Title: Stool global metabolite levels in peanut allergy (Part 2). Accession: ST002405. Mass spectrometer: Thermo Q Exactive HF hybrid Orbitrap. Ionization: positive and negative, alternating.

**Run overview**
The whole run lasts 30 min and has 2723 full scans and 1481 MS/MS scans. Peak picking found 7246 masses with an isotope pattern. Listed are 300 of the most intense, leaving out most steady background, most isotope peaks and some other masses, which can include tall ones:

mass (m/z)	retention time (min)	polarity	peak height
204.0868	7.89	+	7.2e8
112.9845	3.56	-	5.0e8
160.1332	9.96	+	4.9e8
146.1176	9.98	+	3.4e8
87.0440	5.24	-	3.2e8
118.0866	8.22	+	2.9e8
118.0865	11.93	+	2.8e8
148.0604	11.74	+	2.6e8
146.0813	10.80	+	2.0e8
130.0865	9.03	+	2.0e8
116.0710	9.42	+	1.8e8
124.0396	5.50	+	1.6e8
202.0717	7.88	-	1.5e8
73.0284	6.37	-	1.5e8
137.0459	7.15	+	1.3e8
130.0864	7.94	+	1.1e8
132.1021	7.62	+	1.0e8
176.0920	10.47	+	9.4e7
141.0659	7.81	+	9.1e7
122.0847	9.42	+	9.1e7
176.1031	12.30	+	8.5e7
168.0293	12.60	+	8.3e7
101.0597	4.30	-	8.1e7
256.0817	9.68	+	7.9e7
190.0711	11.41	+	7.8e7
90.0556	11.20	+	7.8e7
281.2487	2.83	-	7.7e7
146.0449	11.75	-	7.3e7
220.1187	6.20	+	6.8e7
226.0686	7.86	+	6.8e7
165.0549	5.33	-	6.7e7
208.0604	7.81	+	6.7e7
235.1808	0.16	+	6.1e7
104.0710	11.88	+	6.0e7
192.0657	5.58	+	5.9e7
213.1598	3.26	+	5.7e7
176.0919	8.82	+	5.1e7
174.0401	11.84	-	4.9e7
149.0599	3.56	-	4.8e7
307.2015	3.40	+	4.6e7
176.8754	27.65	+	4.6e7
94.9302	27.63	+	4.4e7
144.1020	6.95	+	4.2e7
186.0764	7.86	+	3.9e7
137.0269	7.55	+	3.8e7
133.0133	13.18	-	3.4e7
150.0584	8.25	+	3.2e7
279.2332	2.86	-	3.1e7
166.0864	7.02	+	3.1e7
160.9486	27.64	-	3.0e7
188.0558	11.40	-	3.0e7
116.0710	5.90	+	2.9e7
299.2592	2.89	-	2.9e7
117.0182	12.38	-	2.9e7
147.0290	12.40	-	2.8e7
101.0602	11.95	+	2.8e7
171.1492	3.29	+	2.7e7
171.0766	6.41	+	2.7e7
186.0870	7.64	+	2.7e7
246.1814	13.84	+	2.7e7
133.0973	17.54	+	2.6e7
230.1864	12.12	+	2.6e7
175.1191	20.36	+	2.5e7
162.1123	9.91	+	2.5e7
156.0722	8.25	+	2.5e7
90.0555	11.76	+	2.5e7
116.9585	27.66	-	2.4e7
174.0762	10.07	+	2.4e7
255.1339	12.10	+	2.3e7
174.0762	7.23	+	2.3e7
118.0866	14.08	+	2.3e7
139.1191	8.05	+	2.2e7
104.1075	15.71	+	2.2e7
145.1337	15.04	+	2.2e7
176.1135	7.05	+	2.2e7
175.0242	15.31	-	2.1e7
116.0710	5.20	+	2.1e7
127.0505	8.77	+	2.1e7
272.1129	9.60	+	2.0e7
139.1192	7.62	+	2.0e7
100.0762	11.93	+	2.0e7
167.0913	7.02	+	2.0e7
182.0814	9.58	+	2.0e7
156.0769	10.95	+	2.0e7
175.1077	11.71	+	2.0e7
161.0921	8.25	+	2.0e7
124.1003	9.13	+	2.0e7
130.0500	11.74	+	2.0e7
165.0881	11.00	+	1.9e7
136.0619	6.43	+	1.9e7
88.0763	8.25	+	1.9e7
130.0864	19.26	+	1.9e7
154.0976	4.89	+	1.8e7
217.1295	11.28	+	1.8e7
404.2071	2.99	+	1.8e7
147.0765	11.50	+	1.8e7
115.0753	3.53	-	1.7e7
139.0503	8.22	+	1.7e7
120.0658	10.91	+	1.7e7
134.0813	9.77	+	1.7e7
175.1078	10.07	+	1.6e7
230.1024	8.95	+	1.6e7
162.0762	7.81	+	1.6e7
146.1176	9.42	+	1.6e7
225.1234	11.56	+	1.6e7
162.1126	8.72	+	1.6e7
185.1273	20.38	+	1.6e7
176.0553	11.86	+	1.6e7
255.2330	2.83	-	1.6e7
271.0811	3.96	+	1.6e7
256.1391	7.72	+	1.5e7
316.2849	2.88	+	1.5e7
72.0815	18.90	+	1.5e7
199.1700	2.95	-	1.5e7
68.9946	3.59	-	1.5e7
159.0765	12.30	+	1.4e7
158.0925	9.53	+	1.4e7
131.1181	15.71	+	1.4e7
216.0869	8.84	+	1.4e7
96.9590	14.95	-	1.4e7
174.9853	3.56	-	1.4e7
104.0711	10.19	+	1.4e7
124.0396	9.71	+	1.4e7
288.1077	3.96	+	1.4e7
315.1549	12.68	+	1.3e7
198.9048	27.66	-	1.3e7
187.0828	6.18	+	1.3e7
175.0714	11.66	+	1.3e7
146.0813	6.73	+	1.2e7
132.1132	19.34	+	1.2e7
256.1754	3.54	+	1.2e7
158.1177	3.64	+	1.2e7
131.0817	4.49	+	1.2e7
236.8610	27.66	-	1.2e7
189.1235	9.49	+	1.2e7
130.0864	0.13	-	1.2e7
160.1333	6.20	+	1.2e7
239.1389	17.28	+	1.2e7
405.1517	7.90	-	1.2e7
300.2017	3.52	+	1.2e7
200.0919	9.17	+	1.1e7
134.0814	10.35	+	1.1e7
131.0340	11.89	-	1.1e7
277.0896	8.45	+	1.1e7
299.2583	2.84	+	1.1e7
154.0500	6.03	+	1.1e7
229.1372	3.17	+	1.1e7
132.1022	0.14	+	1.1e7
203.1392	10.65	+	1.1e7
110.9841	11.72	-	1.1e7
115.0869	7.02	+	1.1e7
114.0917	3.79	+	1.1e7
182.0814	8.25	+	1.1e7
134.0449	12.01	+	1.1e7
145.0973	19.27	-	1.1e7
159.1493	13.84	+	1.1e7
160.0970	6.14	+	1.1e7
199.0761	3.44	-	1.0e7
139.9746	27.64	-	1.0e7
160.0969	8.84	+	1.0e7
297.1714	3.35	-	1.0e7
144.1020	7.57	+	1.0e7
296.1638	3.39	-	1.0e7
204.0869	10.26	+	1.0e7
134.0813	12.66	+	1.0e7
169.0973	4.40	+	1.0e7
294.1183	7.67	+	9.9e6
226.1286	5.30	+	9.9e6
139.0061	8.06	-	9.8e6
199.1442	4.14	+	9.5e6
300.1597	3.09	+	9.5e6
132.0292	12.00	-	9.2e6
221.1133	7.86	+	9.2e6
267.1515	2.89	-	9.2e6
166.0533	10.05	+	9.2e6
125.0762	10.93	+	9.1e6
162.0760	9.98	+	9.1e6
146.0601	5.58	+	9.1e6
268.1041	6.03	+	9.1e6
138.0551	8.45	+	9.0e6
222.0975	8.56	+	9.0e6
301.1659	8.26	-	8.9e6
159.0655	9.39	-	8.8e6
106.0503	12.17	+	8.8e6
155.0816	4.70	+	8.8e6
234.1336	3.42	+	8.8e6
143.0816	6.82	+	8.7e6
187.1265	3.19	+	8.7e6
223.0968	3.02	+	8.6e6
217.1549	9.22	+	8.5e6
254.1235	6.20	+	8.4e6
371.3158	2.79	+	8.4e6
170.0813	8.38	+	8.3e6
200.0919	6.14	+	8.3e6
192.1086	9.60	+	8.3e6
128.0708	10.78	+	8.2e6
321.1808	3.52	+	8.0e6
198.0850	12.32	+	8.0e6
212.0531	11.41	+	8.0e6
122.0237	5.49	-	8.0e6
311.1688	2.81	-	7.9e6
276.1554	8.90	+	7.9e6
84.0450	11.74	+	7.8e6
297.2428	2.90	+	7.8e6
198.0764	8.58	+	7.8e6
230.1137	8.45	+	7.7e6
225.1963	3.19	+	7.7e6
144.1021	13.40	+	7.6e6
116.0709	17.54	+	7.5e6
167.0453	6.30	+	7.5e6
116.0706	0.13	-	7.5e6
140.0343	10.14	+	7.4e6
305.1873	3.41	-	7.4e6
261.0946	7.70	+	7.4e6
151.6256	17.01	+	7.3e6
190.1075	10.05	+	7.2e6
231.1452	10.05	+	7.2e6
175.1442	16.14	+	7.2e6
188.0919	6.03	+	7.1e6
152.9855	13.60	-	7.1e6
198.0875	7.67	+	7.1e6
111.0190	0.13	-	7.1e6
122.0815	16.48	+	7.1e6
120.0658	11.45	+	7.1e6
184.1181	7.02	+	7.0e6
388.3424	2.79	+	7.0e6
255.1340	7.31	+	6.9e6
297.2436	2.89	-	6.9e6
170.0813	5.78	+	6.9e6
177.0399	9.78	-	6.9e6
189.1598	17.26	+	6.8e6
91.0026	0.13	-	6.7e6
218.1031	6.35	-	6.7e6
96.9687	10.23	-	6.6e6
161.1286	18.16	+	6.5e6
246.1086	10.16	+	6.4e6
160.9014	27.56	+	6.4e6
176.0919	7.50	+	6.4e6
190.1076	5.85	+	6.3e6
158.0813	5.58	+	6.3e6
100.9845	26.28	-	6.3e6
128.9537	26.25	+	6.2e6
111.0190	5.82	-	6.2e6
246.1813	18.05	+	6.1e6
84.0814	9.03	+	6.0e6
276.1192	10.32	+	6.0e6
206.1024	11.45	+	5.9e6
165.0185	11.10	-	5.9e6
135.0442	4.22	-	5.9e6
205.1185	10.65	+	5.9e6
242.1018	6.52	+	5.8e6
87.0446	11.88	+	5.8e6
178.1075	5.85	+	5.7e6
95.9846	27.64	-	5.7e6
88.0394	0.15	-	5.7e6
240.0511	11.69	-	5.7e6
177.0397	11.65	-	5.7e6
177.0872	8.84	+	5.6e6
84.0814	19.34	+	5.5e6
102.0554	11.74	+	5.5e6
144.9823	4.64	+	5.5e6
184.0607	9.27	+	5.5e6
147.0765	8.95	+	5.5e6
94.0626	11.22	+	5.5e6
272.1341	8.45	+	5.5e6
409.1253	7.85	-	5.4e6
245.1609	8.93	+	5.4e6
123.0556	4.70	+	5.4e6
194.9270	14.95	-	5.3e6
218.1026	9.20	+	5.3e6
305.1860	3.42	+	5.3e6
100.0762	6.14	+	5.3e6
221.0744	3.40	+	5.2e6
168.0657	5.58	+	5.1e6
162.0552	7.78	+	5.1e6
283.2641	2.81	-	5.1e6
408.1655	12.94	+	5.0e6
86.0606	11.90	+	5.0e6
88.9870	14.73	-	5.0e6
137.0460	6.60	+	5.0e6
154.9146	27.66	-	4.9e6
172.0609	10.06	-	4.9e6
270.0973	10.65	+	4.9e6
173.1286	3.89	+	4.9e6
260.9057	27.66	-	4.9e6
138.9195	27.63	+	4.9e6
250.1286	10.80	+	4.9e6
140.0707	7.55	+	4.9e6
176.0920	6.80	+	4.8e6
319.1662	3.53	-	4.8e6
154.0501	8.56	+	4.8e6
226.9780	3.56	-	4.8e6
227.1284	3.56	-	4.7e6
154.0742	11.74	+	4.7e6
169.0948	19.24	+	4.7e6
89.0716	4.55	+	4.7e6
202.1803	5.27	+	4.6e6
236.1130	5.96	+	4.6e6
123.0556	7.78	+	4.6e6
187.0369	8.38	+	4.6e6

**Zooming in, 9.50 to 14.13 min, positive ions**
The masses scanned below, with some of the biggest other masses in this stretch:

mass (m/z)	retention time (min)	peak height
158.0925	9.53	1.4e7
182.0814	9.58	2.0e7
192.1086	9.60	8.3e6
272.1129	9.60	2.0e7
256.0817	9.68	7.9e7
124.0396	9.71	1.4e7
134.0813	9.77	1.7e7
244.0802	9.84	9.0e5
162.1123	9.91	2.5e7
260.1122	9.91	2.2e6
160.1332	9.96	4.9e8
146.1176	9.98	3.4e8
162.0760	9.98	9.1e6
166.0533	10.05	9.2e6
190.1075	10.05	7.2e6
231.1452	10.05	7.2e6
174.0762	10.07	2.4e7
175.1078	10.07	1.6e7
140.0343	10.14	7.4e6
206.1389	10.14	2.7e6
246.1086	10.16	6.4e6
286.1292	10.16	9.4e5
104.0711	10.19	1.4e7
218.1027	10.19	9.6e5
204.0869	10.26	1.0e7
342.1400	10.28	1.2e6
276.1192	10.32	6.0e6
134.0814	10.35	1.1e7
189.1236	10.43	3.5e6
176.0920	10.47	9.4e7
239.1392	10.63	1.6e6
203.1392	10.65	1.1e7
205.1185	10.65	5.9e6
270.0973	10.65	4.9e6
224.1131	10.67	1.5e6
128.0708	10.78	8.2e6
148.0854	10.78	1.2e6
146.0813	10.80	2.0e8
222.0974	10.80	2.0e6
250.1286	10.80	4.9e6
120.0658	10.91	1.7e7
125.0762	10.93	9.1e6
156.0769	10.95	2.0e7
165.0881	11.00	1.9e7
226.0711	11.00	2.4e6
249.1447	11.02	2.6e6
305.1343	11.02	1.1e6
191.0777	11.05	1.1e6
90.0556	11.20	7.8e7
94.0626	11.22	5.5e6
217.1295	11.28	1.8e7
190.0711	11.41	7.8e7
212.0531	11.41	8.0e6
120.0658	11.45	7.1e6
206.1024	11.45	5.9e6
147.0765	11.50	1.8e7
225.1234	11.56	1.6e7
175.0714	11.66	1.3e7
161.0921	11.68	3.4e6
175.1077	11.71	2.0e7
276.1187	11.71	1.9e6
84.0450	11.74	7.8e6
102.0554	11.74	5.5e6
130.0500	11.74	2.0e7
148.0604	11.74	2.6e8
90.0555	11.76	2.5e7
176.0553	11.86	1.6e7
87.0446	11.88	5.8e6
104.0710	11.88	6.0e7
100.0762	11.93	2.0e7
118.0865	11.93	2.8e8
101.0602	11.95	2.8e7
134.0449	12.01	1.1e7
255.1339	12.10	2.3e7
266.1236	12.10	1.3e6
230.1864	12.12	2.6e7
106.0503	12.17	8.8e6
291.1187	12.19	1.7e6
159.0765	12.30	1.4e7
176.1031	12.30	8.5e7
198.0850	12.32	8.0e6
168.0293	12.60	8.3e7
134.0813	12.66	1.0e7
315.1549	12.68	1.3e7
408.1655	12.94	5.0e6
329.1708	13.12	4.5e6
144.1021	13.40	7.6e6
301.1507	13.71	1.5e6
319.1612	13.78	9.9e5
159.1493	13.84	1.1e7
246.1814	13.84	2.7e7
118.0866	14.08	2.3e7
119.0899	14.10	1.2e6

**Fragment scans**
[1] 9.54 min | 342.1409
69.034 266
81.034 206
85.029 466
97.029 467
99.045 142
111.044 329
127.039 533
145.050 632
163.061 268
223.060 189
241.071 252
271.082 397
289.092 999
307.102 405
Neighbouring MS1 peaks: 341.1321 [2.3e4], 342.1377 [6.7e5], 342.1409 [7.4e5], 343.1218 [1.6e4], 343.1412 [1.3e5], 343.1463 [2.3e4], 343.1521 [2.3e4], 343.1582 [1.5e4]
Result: Ion C12H24NO10+, likely [M+NH4]+ of C12H20O10; structure open.
Assigned peaks:
  m/z 69.034 C4H5O+
  m/z 81.034 C5H5O+
  m/z 85.029 C4H5O2+
  m/z 97.029 C5H5O2+
  m/z 99.045 C5H7O2+
  m/z 111.044 C6H7O2+
  m/z 127.039 C6H7O3+
  m/z 145.050 C6H9O4+
  m/z 163.061 C6H11O5+
  m/z 223.060 C11H11O5+
  m/z 241.071 C11H13O6+
  m/z 271.082 C12H15O7+
  m/z 289.092 C12H17O8+ (loss of 2 H2O + NH3)
  m/z 307.102 C12H19O9+ (loss of H2O + NH3)

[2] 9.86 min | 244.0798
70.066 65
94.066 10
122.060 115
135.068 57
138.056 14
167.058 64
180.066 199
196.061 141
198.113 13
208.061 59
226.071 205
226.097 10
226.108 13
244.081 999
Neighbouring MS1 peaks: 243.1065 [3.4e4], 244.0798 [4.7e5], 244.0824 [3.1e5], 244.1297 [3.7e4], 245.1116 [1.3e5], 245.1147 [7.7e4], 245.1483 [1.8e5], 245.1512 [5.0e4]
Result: Ion formula C8H15NNaO6+; adduct and structure open. A better scan would help confirm this.

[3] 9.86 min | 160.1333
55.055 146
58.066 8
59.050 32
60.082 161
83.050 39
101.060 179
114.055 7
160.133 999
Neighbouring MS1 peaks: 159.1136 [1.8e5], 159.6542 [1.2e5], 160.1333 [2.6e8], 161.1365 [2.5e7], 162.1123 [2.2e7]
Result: Ion formula C8H18NO2+; adduct and structure open.
Assigned peaks:
  m/z 55.055 C4H7+
  m/z 58.066 C3H8N+
  m/z 59.050 C3H7O+
  m/z 60.082 C3H10N+
  m/z 83.050 C5H7O+
  m/z 101.060 C5H9O2+ (loss of C3H9N)
  m/z 160.133 C8H18NO2+ (precursor)

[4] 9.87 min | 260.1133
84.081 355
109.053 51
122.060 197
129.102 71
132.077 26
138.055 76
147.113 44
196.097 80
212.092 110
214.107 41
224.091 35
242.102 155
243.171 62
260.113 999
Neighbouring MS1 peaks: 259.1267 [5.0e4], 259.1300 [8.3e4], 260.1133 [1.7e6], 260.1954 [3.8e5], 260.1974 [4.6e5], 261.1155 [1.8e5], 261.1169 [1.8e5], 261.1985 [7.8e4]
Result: Ion C11H18NO6+, likely [M+H]+ of C11H17NO6; structure open.
Assigned peaks:
  m/z 84.081 C5H10N+
  m/z 109.053 C6H7NO+•
  m/z 122.060 C7H8NO+
  m/z 138.055 C7H8NO2+
  m/z 196.097 C10H14NO3+ (loss of CH2O2 + H2O)
  m/z 212.092 C10H14NO4+ (loss of CH4O2)
  m/z 242.102 C11H16NO5+ (loss of H2O)
  m/z 260.113 C11H18NO6+ (precursor)

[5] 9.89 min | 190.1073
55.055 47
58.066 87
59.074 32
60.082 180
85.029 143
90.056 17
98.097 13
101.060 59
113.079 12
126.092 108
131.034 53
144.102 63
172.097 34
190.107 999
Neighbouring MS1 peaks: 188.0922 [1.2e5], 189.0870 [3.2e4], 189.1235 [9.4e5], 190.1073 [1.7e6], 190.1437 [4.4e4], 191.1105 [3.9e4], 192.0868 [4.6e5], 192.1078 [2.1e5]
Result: Ion formula C8H16NO4+; adduct and structure open.
Assigned peaks:
  m/z 55.055 C4H7+
  m/z 58.066 C3H8N+
  m/z 60.082 C3H10N+
  m/z 85.029 C4H5O2+
  m/z 90.056 C3H8NO2+
  m/z 98.097 C6H12N+ (loss of C2H4O4)
  m/z 101.060 C5H9O2+ (loss of C3H7NO2)
  m/z 126.092 C7H12NO+ (loss of CH2O2 + H2O)
  m/z 131.034 C5H7O4+ (loss of C3H9N)
  m/z 144.102 C7H14NO2+ (loss of CH2O2)
  m/z 172.097 C8H14NO3+ (loss of H2O)
  m/z 190.107 C8H16NO4+ (precursor)

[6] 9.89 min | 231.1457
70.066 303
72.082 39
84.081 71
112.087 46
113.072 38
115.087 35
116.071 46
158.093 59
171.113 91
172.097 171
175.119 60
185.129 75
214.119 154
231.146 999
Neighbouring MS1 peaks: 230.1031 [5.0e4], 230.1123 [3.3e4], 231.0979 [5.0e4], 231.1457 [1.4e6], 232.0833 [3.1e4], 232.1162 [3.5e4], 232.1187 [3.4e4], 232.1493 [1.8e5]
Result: Ion C9H19N4O3+, likely [M+H]+ of C9H18N4O3; structure open. Likely class: Carboxylic acids and derivatives.
Assigned peaks:
  m/z 70.066 C4H8N+
  m/z 72.082 C4H10N+
  m/z 84.081 C5H10N+
  m/z 112.087 C5H10N3+
  m/z 113.072 C5H9N2O+
  m/z 115.087 C5H11N2O+
  m/z 116.071 C5H10NO2+
  m/z 158.093 C6H12N3O2+ (loss of C3H7NO)
  m/z 171.113 C8H15N2O2+ (loss of CH4N2O)
  m/z 172.097 C8H14NO3+ (loss of CH5N3)
  m/z 175.119 C6H15N4O2+ (loss of C3H4O)
  m/z 214.119 C9H16N3O3+ (loss of NH3)
  m/z 231.146 C9H19N4O3+ (precursor)

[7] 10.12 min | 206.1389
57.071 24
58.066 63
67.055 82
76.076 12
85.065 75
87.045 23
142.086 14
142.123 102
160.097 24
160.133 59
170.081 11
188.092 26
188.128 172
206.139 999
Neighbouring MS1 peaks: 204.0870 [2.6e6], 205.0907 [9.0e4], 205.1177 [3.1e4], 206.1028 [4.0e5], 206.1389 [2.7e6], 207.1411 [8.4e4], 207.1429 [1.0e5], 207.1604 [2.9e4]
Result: Ion C9H20NO4+, likely [M+H]+ of C9H19NO4; structure open.
Assigned peaks:
  m/z 57.071 C4H9+
  m/z 58.066 C3H8N+
  m/z 67.055 C5H7+
  m/z 76.076 C3H10NO+
  m/z 85.065 C5H9O+
  m/z 87.045 C4H7O2+
  m/z 142.086 C7H12NO2+
  m/z 142.123 C8H16NO+ (loss of CH2O2 + H2O)
  m/z 160.097 C7H14NO3+ (loss of C2H6O)
  m/z 160.133 C8H18NO2+ (loss of CH2O2)
  m/z 188.128 C9H18NO3+ (loss of H2O)
  m/z 206.139 C9H20NO4+ (precursor)

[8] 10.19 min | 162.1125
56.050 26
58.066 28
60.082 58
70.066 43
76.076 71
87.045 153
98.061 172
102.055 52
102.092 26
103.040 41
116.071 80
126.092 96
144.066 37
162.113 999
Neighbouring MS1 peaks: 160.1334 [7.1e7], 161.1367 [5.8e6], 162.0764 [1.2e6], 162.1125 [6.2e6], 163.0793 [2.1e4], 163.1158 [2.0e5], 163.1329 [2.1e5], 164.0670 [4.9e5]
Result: Ion formula C7H16NO3+; adduct and structure open.
Assigned peaks:
  m/z 56.050 C3H6N+
  m/z 58.066 C3H8N+
  m/z 60.082 C3H10N+
  m/z 70.066 C4H8N+ (loss of C3H8O3)
  m/z 76.076 C3H10NO+ (loss of C4H6O2)
  m/z 87.045 C4H7O2+ (loss of C3H9NO)
  m/z 98.061 C5H8NO+
  m/z 102.055 C4H8NO2+ (loss of C3H8O)
  m/z 102.092 C5H12NO+ (loss of C2H4O2)
  m/z 103.040 C4H7O3+ (loss of C3H9N)
  m/z 116.071 C5H10NO2+ (loss of C2H6O)
  m/z 126.092 C7H12NO+ (loss of 2 H2O)
  m/z 162.113 C7H16NO3+ (precursor)

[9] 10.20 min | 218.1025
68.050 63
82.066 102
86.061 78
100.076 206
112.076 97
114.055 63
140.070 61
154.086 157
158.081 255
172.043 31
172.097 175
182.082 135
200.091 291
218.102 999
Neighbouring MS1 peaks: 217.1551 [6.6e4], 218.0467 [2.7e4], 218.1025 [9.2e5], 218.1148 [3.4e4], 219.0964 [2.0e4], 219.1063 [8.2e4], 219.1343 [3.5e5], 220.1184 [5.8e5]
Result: Ion C9H16NO5+, likely [M+H]+ of C9H15NO5; structure open. Likely class: Carboxylic acids and derivatives.
Chance of each structure for C9H15NO5 [M+H]+:
  CC(CC(=O)O)N1CC(O)CC1C(=O)O (in silico): 9%
  O=C(O)CCCN1CC(O)CC1C(=O)O (in silico): 5%
  something else: 86%
Assigned peaks:
  m/z 68.050 C4H6N+
  m/z 82.066 C5H8N+
  m/z 86.061 C4H8NO+
  m/z 100.076 C5H10NO+
  m/z 112.076 C6H10NO+
  m/z 114.055 C5H8NO2+
  m/z 140.070 C7H10NO2+ (loss of C2H6O3)
  m/z 154.086 C8H12NO2+ (loss of CH2O2 + H2O)
  m/z 158.081 C7H12NO3+ (loss of C2H4O2)
  m/z 172.097 C8H14NO3+ (loss of CH2O2)
  m/z 182.082 C9H12NO3+ (loss of 2 H2O)
  m/z 200.091 C9H14NO4+ (loss of H2O)
  m/z 218.102 C9H16NO5+ (precursor)

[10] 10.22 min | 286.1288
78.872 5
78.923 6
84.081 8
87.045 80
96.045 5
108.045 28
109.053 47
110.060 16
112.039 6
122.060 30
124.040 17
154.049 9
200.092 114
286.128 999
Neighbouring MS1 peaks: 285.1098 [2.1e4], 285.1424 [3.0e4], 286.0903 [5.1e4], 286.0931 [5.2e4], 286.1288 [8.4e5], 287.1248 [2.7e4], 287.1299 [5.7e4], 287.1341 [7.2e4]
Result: Ion formula probably C13H20NO6+. This ion alone may not settle the call.
Assigned peaks:
  m/z 84.081 C5H10N+
  m/z 87.045 C4H7O2+
  m/z 96.045 C5H6NO+
  m/z 108.045 C6H6NO+
  m/z 109.053 C6H7NO+•
  m/z 110.060 C6H8NO+
  m/z 112.039 C5H6NO2+
  m/z 122.060 C7H8NO+
  m/z 124.040 C6H6NO2+
  m/z 154.049 C7H8NO3+
  m/z 200.092 C9H14NO4+ (loss of C4H6O2)
  m/z 286.128 C13H20NO6+ (precursor)

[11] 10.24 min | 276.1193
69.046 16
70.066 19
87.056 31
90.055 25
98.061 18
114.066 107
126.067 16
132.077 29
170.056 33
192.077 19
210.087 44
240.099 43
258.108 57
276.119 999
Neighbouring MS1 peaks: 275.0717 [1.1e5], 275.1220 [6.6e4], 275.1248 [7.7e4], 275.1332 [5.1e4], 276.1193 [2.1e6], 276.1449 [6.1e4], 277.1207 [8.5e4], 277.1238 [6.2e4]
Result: Ion formula C10H18N3O6+; adduct and structure open.
Assigned peaks:
  m/z 69.046 C3H5N2+
  m/z 70.066 C4H8N+
  m/z 87.056 C3H7N2O+
  m/z 90.055 C3H8NO2+
  m/z 98.061 C5H8NO+
  m/z 114.066 C4H8N3O+
  m/z 126.067 C5H8N3O+
  m/z 132.077 C4H10N3O2+
  m/z 170.056 C6H8N3O3+
  m/z 192.077 C9H10N3O2+
  m/z 210.087 C9H12N3O3+
  m/z 240.099 C10H14N3O4+ (loss of 2 H2O)
  m/z 258.108 C10H16N3O5+ (loss of H2O)
  m/z 276.119 C10H18N3O6+ (precursor)

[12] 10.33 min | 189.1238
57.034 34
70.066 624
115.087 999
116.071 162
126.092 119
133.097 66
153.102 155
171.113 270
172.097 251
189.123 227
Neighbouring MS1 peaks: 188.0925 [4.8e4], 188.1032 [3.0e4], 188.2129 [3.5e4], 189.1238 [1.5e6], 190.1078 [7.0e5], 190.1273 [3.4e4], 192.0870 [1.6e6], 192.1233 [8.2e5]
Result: Ion C8H17N2O3+, likely [M+H]+ of C8H16N2O3; structure open. Likely class: Carboxylic acids and derivatives.
Chance of each structure for C8H16N2O3 [M+H]+:
  5-amino-2-(propanoylamino)pentanoic acid, CCC(=O)NC(CCCN)C(=O)O (in silico): 22%
  something else: 78%
Assigned peaks:
  m/z 70.066 C4H8N+
  m/z 115.087 C5H11N2O+ (loss of C3H6O2)
  m/z 116.071 C5H10NO2+ (loss of C3H7NO)
  m/z 126.092 C7H12NO+ (loss of CH5NO2)
  m/z 133.097 C5H13N2O2+ (loss of C3H4O)
  m/z 153.102 C8H13N2O+ (loss of 2 H2O)
  m/z 171.113 C8H15N2O2+ (loss of H2O)
  m/z 172.097 C8H14NO3+ (loss of NH3)
  m/z 189.123 C8H17N2O3+ (precursor)

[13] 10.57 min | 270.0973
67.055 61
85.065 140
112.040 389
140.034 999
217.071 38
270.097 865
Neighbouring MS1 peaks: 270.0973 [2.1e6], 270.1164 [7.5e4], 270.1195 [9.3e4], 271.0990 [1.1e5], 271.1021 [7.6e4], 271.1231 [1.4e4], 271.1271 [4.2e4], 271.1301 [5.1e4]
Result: Ion formula probably C12H16NO6+.
Assigned peaks:
  m/z 67.055 C5H7+
  m/z 85.065 C5H9O+
  m/z 112.040 C5H6NO2+
  m/z 140.034 C6H6NO3+
  m/z 270.097 C12H16NO6+ (precursor)

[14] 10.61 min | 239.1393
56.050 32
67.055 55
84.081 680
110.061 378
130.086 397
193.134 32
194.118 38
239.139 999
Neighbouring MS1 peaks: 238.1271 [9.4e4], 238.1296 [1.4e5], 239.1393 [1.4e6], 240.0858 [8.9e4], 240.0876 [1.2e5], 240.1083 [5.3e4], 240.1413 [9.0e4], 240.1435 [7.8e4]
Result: Ion C12H19N2O3+, likely [M+H]+ of C12H18N2O3; structure open.
Chance of each structure for C12H18N2O3 [M+H]+:
  2-amino-6-(2-methyl-4-oxopyridin-1-yl)hexanoic acid, Cc1cc(=O)ccn1CCCCC(N)C(=O)O: 8%
  NC(CCCCNc1ccc(O)cc1)C(=O)O (in silico): 3%
  something else: 89%
Assigned peaks:
  m/z 56.050 C3H6N+
  m/z 67.055 C5H7+
  m/z 84.081 C5H10N+
  m/z 110.061 C6H8NO+
  m/z 130.086 C6H12NO2+
  m/z 193.134 C11H17N2O+ (loss of CH2O2)
  m/z 194.118 C11H16NO2+ (loss of CH3NO)
  m/z 239.139 C12H19N2O3+ (precursor)

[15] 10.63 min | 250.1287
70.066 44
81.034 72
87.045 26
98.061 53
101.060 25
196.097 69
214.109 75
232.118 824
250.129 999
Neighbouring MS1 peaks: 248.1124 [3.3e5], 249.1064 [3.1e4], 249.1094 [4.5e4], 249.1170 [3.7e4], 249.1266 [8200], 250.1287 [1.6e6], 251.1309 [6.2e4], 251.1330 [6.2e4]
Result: Ion C10H20NO6+, likely [M+H]+ of C10H19NO6; structure open.
Chance of each structure for C10H19NO6 [M+H]+:
  O=C(O)CCCCNCC1(O)OCC(O)C1O: 22%
  O=C(O)CCCCNCC(=O)C(O)C(O)CO (in silico): 7%
  something else: 71%
Assigned peaks:
  m/z 70.066 C4H8N+
  m/z 81.034 C5H5O+
  m/z 98.061 C5H8NO+
  m/z 196.097 C10H14NO3+ (loss of 3 H2O)
  m/z 214.109 C10H16NO4+ (loss of 2 H2O)
  m/z 232.118 C10H18NO5+ (loss of H2O)
  m/z 250.129 C10H20NO6+ (precursor)

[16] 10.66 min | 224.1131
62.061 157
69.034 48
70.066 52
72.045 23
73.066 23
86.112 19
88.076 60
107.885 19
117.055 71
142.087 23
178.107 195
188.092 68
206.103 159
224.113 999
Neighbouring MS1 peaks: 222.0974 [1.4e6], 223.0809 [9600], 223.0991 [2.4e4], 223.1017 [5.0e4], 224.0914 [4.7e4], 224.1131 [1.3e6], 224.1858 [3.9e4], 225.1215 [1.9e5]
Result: Ion C8H18NO6+, likely [M+H]+ of C8H17NO6; structure open. Likely class: Carboxylic acids and derivatives.
Chance of each structure for C8H17NO6 [M+H]+:
  CC(NCC(O)C(O)C(O)CO)C(=O)O: 20%
  O=C(O)C(CC(O)C(O)CO)NCCO (in silico): 4%
  CC(O)C(OC(CO)OCCN)C(=O)O: 4%
  something else: 72%
Assigned peaks:
  m/z 62.061 C2H8NO+
  m/z 69.034 C4H5O+
  m/z 70.066 C4H8N+
  m/z 72.045 C3H6NO+
  m/z 73.066 C4H9O+
  m/z 88.076 C4H10NO+
  m/z 117.055 C5H9O3+
  m/z 142.087 C7H12NO2+
  m/z 178.107 C7H16NO4+ (loss of CH2O2)
  m/z 188.092 C8H14NO4+ (loss of 2 H2O)
  m/z 206.103 C8H16NO5+ (loss of H2O)
  m/z 224.113 C8H18NO6+ (precursor)

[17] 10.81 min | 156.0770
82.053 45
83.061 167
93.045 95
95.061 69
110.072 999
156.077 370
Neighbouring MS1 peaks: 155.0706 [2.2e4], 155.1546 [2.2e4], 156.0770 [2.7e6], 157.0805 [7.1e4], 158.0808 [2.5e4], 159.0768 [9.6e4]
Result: Level 2: histidine | C6H9N3O2 | [M+H]+ | NC(Cc1cnc[nH]1)C(=O)O Isomers are not excluded. Class: Carboxylic acids and derivatives.
Assigned peaks:
  m/z 83.061 C4H7N2+ (piece *Cc1cnc[nH]1)
  m/z 93.045 C5H5N2+ (loss of CH5NO2)
  m/z 95.061 C5H7N2+ (loss of CH3NO2)
  m/z 110.072 C5H8N3+ histidine immonium
  m/z 156.077 C6H10N3O2+ (precursor)

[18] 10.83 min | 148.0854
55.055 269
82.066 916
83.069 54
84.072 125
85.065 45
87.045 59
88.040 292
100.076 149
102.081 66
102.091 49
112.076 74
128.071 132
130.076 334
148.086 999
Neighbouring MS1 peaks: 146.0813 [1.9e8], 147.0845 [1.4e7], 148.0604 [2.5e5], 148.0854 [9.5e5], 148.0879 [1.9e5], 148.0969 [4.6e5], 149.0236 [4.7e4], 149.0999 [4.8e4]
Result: Losses from the precursor: H2O to 130.076. Small ions: 102.091 C5H12NO+, 100.076 C5H10NO+, 88.040 C3H6NO2+, 82.066 C5H8N+.

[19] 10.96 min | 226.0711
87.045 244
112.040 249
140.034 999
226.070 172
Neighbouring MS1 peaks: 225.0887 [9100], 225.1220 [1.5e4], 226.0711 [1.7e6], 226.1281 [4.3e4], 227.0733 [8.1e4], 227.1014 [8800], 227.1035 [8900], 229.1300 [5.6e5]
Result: Ion C10H12NO5+, likely [M+H]+ of C10H11NO5; structure open. Likely class: Pyridines and derivatives.
Chance of each structure for C10H11NO5 [M+H]+:
  O=C(O)CCCOC(=O)c1cccnc1O (in silico): 14%
  something else: 86%
Assigned peaks:
  m/z 87.045 C4H7O2+
  m/z 112.040 C5H6NO2+
  m/z 140.034 C6H6NO3+ (loss of C4H6O2)
  m/z 226.070 C10H12NO5+ (precursor)

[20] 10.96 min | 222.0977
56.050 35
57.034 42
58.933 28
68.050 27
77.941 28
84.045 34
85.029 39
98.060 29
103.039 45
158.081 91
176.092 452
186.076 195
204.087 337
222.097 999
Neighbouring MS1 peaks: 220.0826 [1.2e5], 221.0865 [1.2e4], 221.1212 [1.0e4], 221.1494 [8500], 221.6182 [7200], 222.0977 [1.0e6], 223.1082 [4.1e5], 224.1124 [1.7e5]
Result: Ion C8H16NO6+, likely [M+H]+ of C8H15NO6; structure open. Likely class: Carboxylic acids and derivatives.
Chance of each structure for C8H15NO6 [M+H]+:
  2-(2,3-dihydroxypropylamino)pentanedioic acid, O=C(O)CCC(NCC(O)CO)C(=O)O: 24%
  CC(NC(CCC(=O)O)C(=O)O)C(O)O (in silico): 7%
  something else: 69%
Assigned peaks:
  m/z 56.050 C3H6N+
  m/z 57.034 C3H5O+
  m/z 68.050 C4H6N+
  m/z 84.045 C4H6NO+
  m/z 85.029 C4H5O2+
  m/z 98.060 C5H8NO+
  m/z 103.039 C4H7O3+
  m/z 158.081 C7H12NO3+ (loss of CH2O2 + H2O)
  m/z 176.092 C7H14NO4+ (loss of CH2O2)
  m/z 186.076 C8H12NO4+ (loss of 2 H2O)
  m/z 204.087 C8H14NO5+ (loss of H2O)
  m/z 222.097 C8H16NO6+ (precursor)

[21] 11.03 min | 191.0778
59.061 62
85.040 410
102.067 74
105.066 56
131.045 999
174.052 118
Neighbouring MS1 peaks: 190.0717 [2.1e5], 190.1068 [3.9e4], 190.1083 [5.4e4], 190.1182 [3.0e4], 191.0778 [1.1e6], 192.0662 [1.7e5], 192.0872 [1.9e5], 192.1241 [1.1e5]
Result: Ion C5H11N4O4+, likely [M+H]+ of C5H10N4O4; structure open. Likely class: Carboxylic acids and derivatives.
Chance of each structure for C5H10N4O4 [M+H]+:
  2,3-bis(carbamoylamino)propanoic acid, NC(=O)NCC(NC(N)=O)C(=O)O (in silico): 11%
  NC(=O)NC(=O)NCC(N)C(=O)O (in silico): 9%
  something else: 80%
Assigned peaks:
  m/z 59.061 C2H7N2+
  m/z 85.040 C3H5N2O+
  m/z 102.067 C3H8N3O+ (loss of C2H3NO3)
  m/z 105.066 C3H9N2O2+ (loss of C2H2N2O2)
  m/z 131.045 C4H7N2O3+ (loss of CH4N2O)
  m/z 174.052 C5H8N3O4+ (loss of NH3)

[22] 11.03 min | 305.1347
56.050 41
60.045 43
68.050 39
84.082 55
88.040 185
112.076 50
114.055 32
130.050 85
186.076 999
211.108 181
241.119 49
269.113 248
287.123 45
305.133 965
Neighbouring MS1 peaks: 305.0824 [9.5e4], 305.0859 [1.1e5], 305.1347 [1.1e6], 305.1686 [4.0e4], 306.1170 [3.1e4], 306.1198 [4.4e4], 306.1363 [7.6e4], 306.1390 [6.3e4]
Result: Ion C12H21N2O7+, likely [M+H]+ of C12H20N2O7; structure open. Likely class: Carboxylic acids and derivatives.
Assigned peaks:
  m/z 56.050 C3H6N+
  m/z 60.045 C2H6NO+
  m/z 84.082 C5H10N+
  m/z 88.040 C3H6NO2+
  m/z 112.076 C6H10NO+
  m/z 130.050 C5H8NO3+
  m/z 186.076 C8H12NO4+
  m/z 211.108 C10H15N2O3+ (loss of C2H6O4)
  m/z 241.119 C11H17N2O4+ (loss of CH2O2 + H2O)
  m/z 269.113 C12H17N2O5+ (loss of 2 H2O)
  m/z 305.133 C12H21N2O7+ (precursor)

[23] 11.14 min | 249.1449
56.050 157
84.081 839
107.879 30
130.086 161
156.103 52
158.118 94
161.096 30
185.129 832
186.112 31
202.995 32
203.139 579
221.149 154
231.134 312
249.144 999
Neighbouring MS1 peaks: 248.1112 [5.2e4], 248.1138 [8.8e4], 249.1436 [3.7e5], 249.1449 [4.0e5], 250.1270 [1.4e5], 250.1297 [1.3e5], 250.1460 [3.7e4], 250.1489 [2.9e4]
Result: Ion C10H21N2O5+, likely [M+H]+ of C10H20N2O5; structure open. Likely class: Carboxylic acids and derivatives.
Assigned peaks:
  m/z 56.050 C3H6N+
  m/z 84.081 C5H10N+
  m/z 130.086 C6H12NO2+
  m/z 156.103 C8H14NO2+ (loss of C2H7NO3)
  m/z 158.118 C8H16NO2+ (loss of C2H5NO3)
  m/z 185.129 C9H17N2O2+ (loss of CH2O2 + H2O)
  m/z 203.139 C9H19N2O3+ (loss of CH2O2)
  m/z 231.134 C10H19N2O4+ (loss of H2O)
  m/z 249.144 C10H21N2O5+ (precursor)

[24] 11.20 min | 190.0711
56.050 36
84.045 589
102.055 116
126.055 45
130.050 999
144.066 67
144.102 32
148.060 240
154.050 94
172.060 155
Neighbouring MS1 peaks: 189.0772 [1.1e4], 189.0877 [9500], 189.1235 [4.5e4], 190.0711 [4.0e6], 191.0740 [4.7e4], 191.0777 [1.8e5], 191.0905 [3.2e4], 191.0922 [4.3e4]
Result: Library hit: N-acetyl-dl-glutamic acid; C7H11NO5; [M+H]+; CC(=O)NC(CCC(=O)O)C(=O)O. Compound class: Organic acids and derivatives > Carboxylic acids and derivatives.
Assigned peaks:
  m/z 56.050 C3H6N+
  m/z 84.045 C4H6NO+
  m/z 102.055 C4H8NO2+ (loss of C3H4O3)
  m/z 126.055 C6H8NO2+ (loss of CH2O2 + H2O)
  m/z 130.050 C5H8NO3+ (piece *CC(NC(C)=O)C(=O)O)
  m/z 144.066 C6H10NO3+ (loss of CH2O2)
  m/z 148.060 C5H10NO4+ (loss of C2H2O)
  m/z 172.060 C7H10NO4+ (loss of H2O)

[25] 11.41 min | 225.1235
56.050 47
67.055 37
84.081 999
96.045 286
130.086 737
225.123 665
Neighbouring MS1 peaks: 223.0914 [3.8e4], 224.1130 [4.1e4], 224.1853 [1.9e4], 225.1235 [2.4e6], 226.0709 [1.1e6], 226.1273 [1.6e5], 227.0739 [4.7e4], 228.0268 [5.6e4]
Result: Ion formula C11H17N2O3+; adduct and structure open. Likely class: Carboxylic acids and derivatives.
Assigned peaks:
  m/z 56.050 C3H6N+
  m/z 84.081 C5H10N+
  m/z 96.045 C5H6NO+
  m/z 130.086 C6H12NO2+ (loss of C5H5NO)
  m/z 225.123 C11H17N2O3+ (precursor)

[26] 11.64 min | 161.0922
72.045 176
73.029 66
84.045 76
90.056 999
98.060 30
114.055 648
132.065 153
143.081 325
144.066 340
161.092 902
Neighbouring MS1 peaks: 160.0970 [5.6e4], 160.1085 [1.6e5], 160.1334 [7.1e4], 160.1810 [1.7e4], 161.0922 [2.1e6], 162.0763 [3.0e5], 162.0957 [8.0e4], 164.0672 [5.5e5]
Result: Tentatively NCCC(=O)NCCC(=O)O (C6H12N2O3, [M+H]+).
Chance of each structure for C6H12N2O3 [M+H]+:
  NCCC(=O)NCCC(=O)O: 52%
  beta-Ala-Ala, CC(NC(=O)CCN)C(=O)O: 7%
  something else: 41%
Assigned peaks:
  m/z 72.045 C3H6NO+ (loss of C3H7NO2)
  m/z 73.029 C3H5O2+ (loss of C3H8N2O)
  m/z 84.045 C4H6NO+ (loss of C2H7NO2)
  m/z 90.056 C3H8NO2+ (loss of C3H5NO)
  m/z 114.055 C5H8NO2+ (loss of CH5NO)
  m/z 132.065 C5H10NO3+ (loss of CH3N)
  m/z 143.081 C6H11N2O2+ (loss of H2O)
  m/z 144.066 C6H10NO3+ (loss of NH3)
  m/z 161.092 C6H13N2O3+ (precursor)

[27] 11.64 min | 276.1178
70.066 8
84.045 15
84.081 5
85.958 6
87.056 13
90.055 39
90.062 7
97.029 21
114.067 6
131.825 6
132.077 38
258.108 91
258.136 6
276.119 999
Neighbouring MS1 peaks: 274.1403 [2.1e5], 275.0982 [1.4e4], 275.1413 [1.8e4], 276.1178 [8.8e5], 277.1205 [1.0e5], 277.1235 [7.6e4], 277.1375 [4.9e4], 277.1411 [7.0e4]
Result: Ion formula probably C10H18N3O6+.
Assigned peaks:
  m/z 70.066 C4H8N+
  m/z 84.045 C4H6NO+
  m/z 84.081 C5H10N+
  m/z 87.056 C3H7N2O+
  m/z 90.055 C3H8NO2+
  m/z 97.029 C5H5O2+
  m/z 114.067 C4H8N3O+
  m/z 132.077 C4H10N3O2+
  m/z 258.108 C10H16N3O5+ (loss of H2O)
  m/z 276.119 C10H18N3O6+ (precursor)

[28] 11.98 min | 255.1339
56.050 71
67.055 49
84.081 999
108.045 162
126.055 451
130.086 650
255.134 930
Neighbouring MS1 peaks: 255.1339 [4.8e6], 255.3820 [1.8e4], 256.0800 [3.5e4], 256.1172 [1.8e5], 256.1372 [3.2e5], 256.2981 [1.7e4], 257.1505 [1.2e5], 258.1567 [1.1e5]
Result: Ion formula C12H19N2O4+; adduct and structure open. Likely class: Carboxylic acids and derivatives.
Assigned peaks:
  m/z 56.050 C3H6N+
  m/z 67.055 C5H7+
  m/z 84.081 C5H10N+
  m/z 108.045 C6H6NO+
  m/z 126.055 C6H8NO2+
  m/z 130.086 C6H12NO2+
  m/z 255.134 C12H19N2O4+ (precursor)

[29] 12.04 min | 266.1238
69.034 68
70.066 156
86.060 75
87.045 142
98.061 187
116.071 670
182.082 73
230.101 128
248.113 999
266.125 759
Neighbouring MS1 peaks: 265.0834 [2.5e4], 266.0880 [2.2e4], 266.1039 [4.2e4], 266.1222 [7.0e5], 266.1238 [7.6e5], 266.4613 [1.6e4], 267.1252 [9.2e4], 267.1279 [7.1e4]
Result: Ion C10H20NO7+, likely [M+H]+ of C10H19NO7; structure open. Likely class: Carboxylic acids and derivatives.
Chance of each structure for C10H19NO7 [M+H]+:
  1-[(3-carboxypropyl)amino]-1-deoxy-fructofuranose, O=C(O)CCCNCC1(O)OC(CO)C(O)C1O: 30%
  O=C(O)CCCNCC1(O)OCC(O)C(O)C1O: 9%
  O=C(O)CCCNC1C(O)OC(CO)C(O)C1O: 6%
  O=C(O)CCCNCC(=O)C(O)C(O)C(O)CO: 4%
  O=C(O)CCCNCC1OC(O)(CO)C(O)C1O: 3%
  something else: 48%
Assigned peaks:
  m/z 69.034 C4H5O+
  m/z 70.066 C4H8N+
  m/z 86.060 C4H8NO+
  m/z 87.045 C4H7O2+
  m/z 98.061 C5H8NO+
  m/z 116.071 C5H10NO2+
  m/z 182.082 C9H12NO3+
  m/z 248.113 C10H18NO6+ (loss of H2O)
  m/z 266.125 C10H20NO7+ (precursor)

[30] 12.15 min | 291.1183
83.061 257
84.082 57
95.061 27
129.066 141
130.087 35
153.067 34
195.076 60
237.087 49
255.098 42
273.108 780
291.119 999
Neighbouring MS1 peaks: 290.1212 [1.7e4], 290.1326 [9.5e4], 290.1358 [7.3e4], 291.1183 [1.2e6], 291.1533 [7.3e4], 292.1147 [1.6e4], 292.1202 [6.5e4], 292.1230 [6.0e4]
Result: Ion C11H19N2O7+, likely [M+H]+ of C11H18N2O7; structure open.
Assigned peaks:
  m/z 83.061 C4H7N2+
  m/z 84.082 C5H10N+
  m/z 129.066 C5H9N2O2+
  m/z 130.087 C6H12NO2+
  m/z 153.067 C7H9N2O2+
  m/z 237.087 C11H13N2O4+ (loss of 3 H2O)
  m/z 255.098 C11H15N2O5+ (loss of 2 H2O)
  m/z 273.108 C11H17N2O6+ (loss of H2O)
  m/z 291.119 C11H19N2O7+ (precursor)

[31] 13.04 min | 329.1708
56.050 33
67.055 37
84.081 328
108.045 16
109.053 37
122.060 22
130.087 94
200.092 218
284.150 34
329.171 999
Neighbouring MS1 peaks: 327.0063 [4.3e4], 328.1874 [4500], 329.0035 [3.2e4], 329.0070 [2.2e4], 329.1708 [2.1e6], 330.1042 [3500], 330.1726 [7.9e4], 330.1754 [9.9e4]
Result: Formula candidates: C15H25N2O6+, score 0.89. If right, neutral C15H24N2O6, [M+H]+. Assuming C15H25N2O6+: fragment formulas: 284.150 C14H22NO5+, 200.092 C9H14NO4+, 130.087 C6H12NO2+, 122.060 C7H8NO+, 108.045 C6H6NO+, 84.081 C5H10N+, 67.055 C5H7+, 56.050 C3H6N+. Losses from the precursor: CH3NO to 284.150.

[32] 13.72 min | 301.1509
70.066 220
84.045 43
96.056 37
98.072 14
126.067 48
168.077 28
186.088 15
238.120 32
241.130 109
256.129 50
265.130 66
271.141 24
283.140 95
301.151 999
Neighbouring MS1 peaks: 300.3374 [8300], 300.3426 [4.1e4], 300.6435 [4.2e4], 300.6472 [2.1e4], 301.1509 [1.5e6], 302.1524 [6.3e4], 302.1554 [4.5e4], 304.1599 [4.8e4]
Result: Ion C12H21N4O5+, likely [M+H]+ of C12H20N4O5; structure open. Likely class: Carboxylic acids and derivatives.
Assigned peaks:
  m/z 70.066 C4H8N+
  m/z 84.045 C4H6NO+
  m/z 96.056 C4H6N3+
  m/z 98.072 C4H8N3+
  m/z 126.067 C5H8N3O+
  m/z 168.077 C7H10N3O2+
  m/z 186.088 C7H12N3O3+
  m/z 238.120 C11H16N3O3+ (loss of CH5NO2)
  m/z 241.130 C10H17N4O3+ (loss of C2H4O2)
  m/z 256.129 C11H18N3O4+ (loss of CH3NO)
  m/z 265.130 C12H17N4O3+ (loss of 2 H2O)
  m/z 271.141 C11H19N4O4+ (loss of CH2O)
  m/z 301.151 C12H21N4O5+ (precursor)

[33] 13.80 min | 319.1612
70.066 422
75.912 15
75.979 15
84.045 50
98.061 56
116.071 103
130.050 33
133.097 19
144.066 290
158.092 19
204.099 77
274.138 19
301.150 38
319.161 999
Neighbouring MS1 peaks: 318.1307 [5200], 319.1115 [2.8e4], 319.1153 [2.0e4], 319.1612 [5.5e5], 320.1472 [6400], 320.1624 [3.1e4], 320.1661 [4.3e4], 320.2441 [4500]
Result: Ion C12H23N4O6+, likely [M+H]+ of C12H22N4O6; structure open. Likely class: Carboxylic acids and derivatives.
Chance of each structure for C12H22N4O6 [M+H]+:
  Imidazolone A, NC(CCCN=C1NC(=O)C(CC(O)C(O)CO)N1)C(=O)O: 10%
  NC1=NC(CC(O)C(O)CO)C(=O)N1CCCC(N)C(=O)O: 10%
  NC(CCCN=C1NC(C(=O)O)CC(C(O)CO)N1)C(=O)O (in silico): 3%
  NC(CCCN=C1NCC(C(=O)C(O)C(O)CO)N1)C(=O)O (in silico): 3%
  something else: 74%
Assigned peaks:
  m/z 70.066 C4H8N+
  m/z 84.045 C4H6NO+
  m/z 98.061 C5H8NO+
  m/z 116.071 C5H10NO2+
  m/z 130.050 C5H8NO3+
  m/z 133.097 C5H13N2O2+
  m/z 144.066 C6H10NO3+
  m/z 158.092 C6H12N3O2+
  m/z 204.099 C7H14N3O4+
  m/z 319.161 C12H23N4O6+ (precursor)

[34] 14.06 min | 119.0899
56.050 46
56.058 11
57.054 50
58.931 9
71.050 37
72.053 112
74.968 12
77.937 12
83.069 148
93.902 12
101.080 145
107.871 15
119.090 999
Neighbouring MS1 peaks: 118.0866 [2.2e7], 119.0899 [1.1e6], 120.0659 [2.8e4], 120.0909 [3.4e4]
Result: Losses from the precursor: H2O to 101.080, 2 H2O to 83.069.

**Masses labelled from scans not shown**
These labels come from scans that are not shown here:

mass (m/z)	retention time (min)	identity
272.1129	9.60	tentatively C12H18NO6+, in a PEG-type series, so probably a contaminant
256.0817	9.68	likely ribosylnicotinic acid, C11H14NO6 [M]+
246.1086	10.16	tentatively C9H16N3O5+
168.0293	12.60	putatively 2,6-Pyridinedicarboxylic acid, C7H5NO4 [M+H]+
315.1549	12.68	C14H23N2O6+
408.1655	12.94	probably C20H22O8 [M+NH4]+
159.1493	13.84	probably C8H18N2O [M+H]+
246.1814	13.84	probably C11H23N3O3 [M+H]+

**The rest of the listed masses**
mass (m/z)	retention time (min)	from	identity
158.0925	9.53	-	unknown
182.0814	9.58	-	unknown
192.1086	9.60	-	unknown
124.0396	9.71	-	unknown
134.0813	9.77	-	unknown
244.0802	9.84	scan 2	probably C8H15NNaO6+
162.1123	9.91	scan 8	C7H16NO3+
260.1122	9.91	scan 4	probably C11H17NO6 [M+H]+
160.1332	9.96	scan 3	C8H18NO2+
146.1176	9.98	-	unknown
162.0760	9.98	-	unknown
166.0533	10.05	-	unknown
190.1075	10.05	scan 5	C8H16NO4+
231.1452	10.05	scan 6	probably C9H18N4O3 [M+H]+
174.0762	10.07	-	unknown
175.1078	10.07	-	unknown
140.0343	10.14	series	likely an ethoxylated polymer, in a series 44.026 Da apart in neutral mass
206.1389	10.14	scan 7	probably C9H19NO4 [M+H]+
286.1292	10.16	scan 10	tentatively C13H20NO6+
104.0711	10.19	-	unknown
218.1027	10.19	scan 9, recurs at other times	probably C9H15NO5 [M+H]+ (perhaps background, or a peak's tail)
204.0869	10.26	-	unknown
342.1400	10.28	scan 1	probably C12H20O10 [M+NH4]+
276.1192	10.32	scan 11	C10H18N3O6+
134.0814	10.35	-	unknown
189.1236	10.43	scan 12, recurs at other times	probably C8H16N2O3 [M+H]+ (perhaps background, or a peak's tail)
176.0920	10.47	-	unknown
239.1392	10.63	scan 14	probably C12H18N2O3 [M+H]+
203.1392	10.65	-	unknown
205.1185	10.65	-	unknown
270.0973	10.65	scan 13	tentatively C12H16NO6+
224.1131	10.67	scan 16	probably C8H17NO6 [M+H]+
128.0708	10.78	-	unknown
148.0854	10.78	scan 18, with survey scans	probably an isotope peak of 146.0813
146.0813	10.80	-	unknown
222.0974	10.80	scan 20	probably C8H15NO6 [M+H]+
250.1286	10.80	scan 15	probably C10H19NO6 [M+H]+
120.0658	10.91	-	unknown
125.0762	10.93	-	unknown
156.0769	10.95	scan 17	putatively histidine, C6H9N3O2 [M+H]+
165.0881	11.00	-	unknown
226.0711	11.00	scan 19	probably C10H11NO5 [M+H]+
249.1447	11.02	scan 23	probably C10H20N2O5 [M+H]+
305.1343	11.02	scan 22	probably C12H20N2O7 [M+H]+
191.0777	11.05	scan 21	probably C5H10N4O4 [M+H]+
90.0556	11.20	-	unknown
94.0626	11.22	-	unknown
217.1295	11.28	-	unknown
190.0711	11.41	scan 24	putatively N-acetyl-dl-glutamic acid, C7H11NO5 [M+H]+
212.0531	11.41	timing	probably [M+Na]+ of the molecule that gives 190.0711 (putatively N-acetyl-dl-glutamic acid)
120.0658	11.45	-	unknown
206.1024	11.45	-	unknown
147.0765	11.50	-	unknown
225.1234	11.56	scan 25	C11H17N2O3+
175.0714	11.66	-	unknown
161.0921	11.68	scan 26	tentatively NCCC(=O)NCCC(=O)O, C6H12N2O3 [M+H]+
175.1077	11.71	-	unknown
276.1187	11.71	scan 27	tentatively C10H18N3O6+
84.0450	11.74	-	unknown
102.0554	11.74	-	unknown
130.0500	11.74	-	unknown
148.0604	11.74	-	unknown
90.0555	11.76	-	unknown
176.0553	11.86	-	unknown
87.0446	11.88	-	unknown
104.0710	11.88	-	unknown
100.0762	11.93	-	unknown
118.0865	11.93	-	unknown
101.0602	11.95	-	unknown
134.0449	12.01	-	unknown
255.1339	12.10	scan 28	C12H19N2O4+
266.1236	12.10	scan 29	probably C10H19NO7 [M+H]+
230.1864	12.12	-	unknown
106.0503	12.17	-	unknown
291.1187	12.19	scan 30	probably C11H18N2O7 [M+H]+
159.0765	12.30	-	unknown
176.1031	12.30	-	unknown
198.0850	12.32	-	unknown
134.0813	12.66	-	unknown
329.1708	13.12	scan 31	unknown
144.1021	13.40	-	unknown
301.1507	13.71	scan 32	probably C12H20N4O5 [M+H]+
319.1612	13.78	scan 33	probably C12H22N4O6 [M+H]+
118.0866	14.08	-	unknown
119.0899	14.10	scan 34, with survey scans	probably an isotope peak of 118.0866

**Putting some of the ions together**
- At 11.41 min, 2 masses probably come from one molecule, putatively N-acetyl-dl-glutamic acid (C7H11NO5): 190.0711 [M+H]+ and 212.0531 [M+Na]+.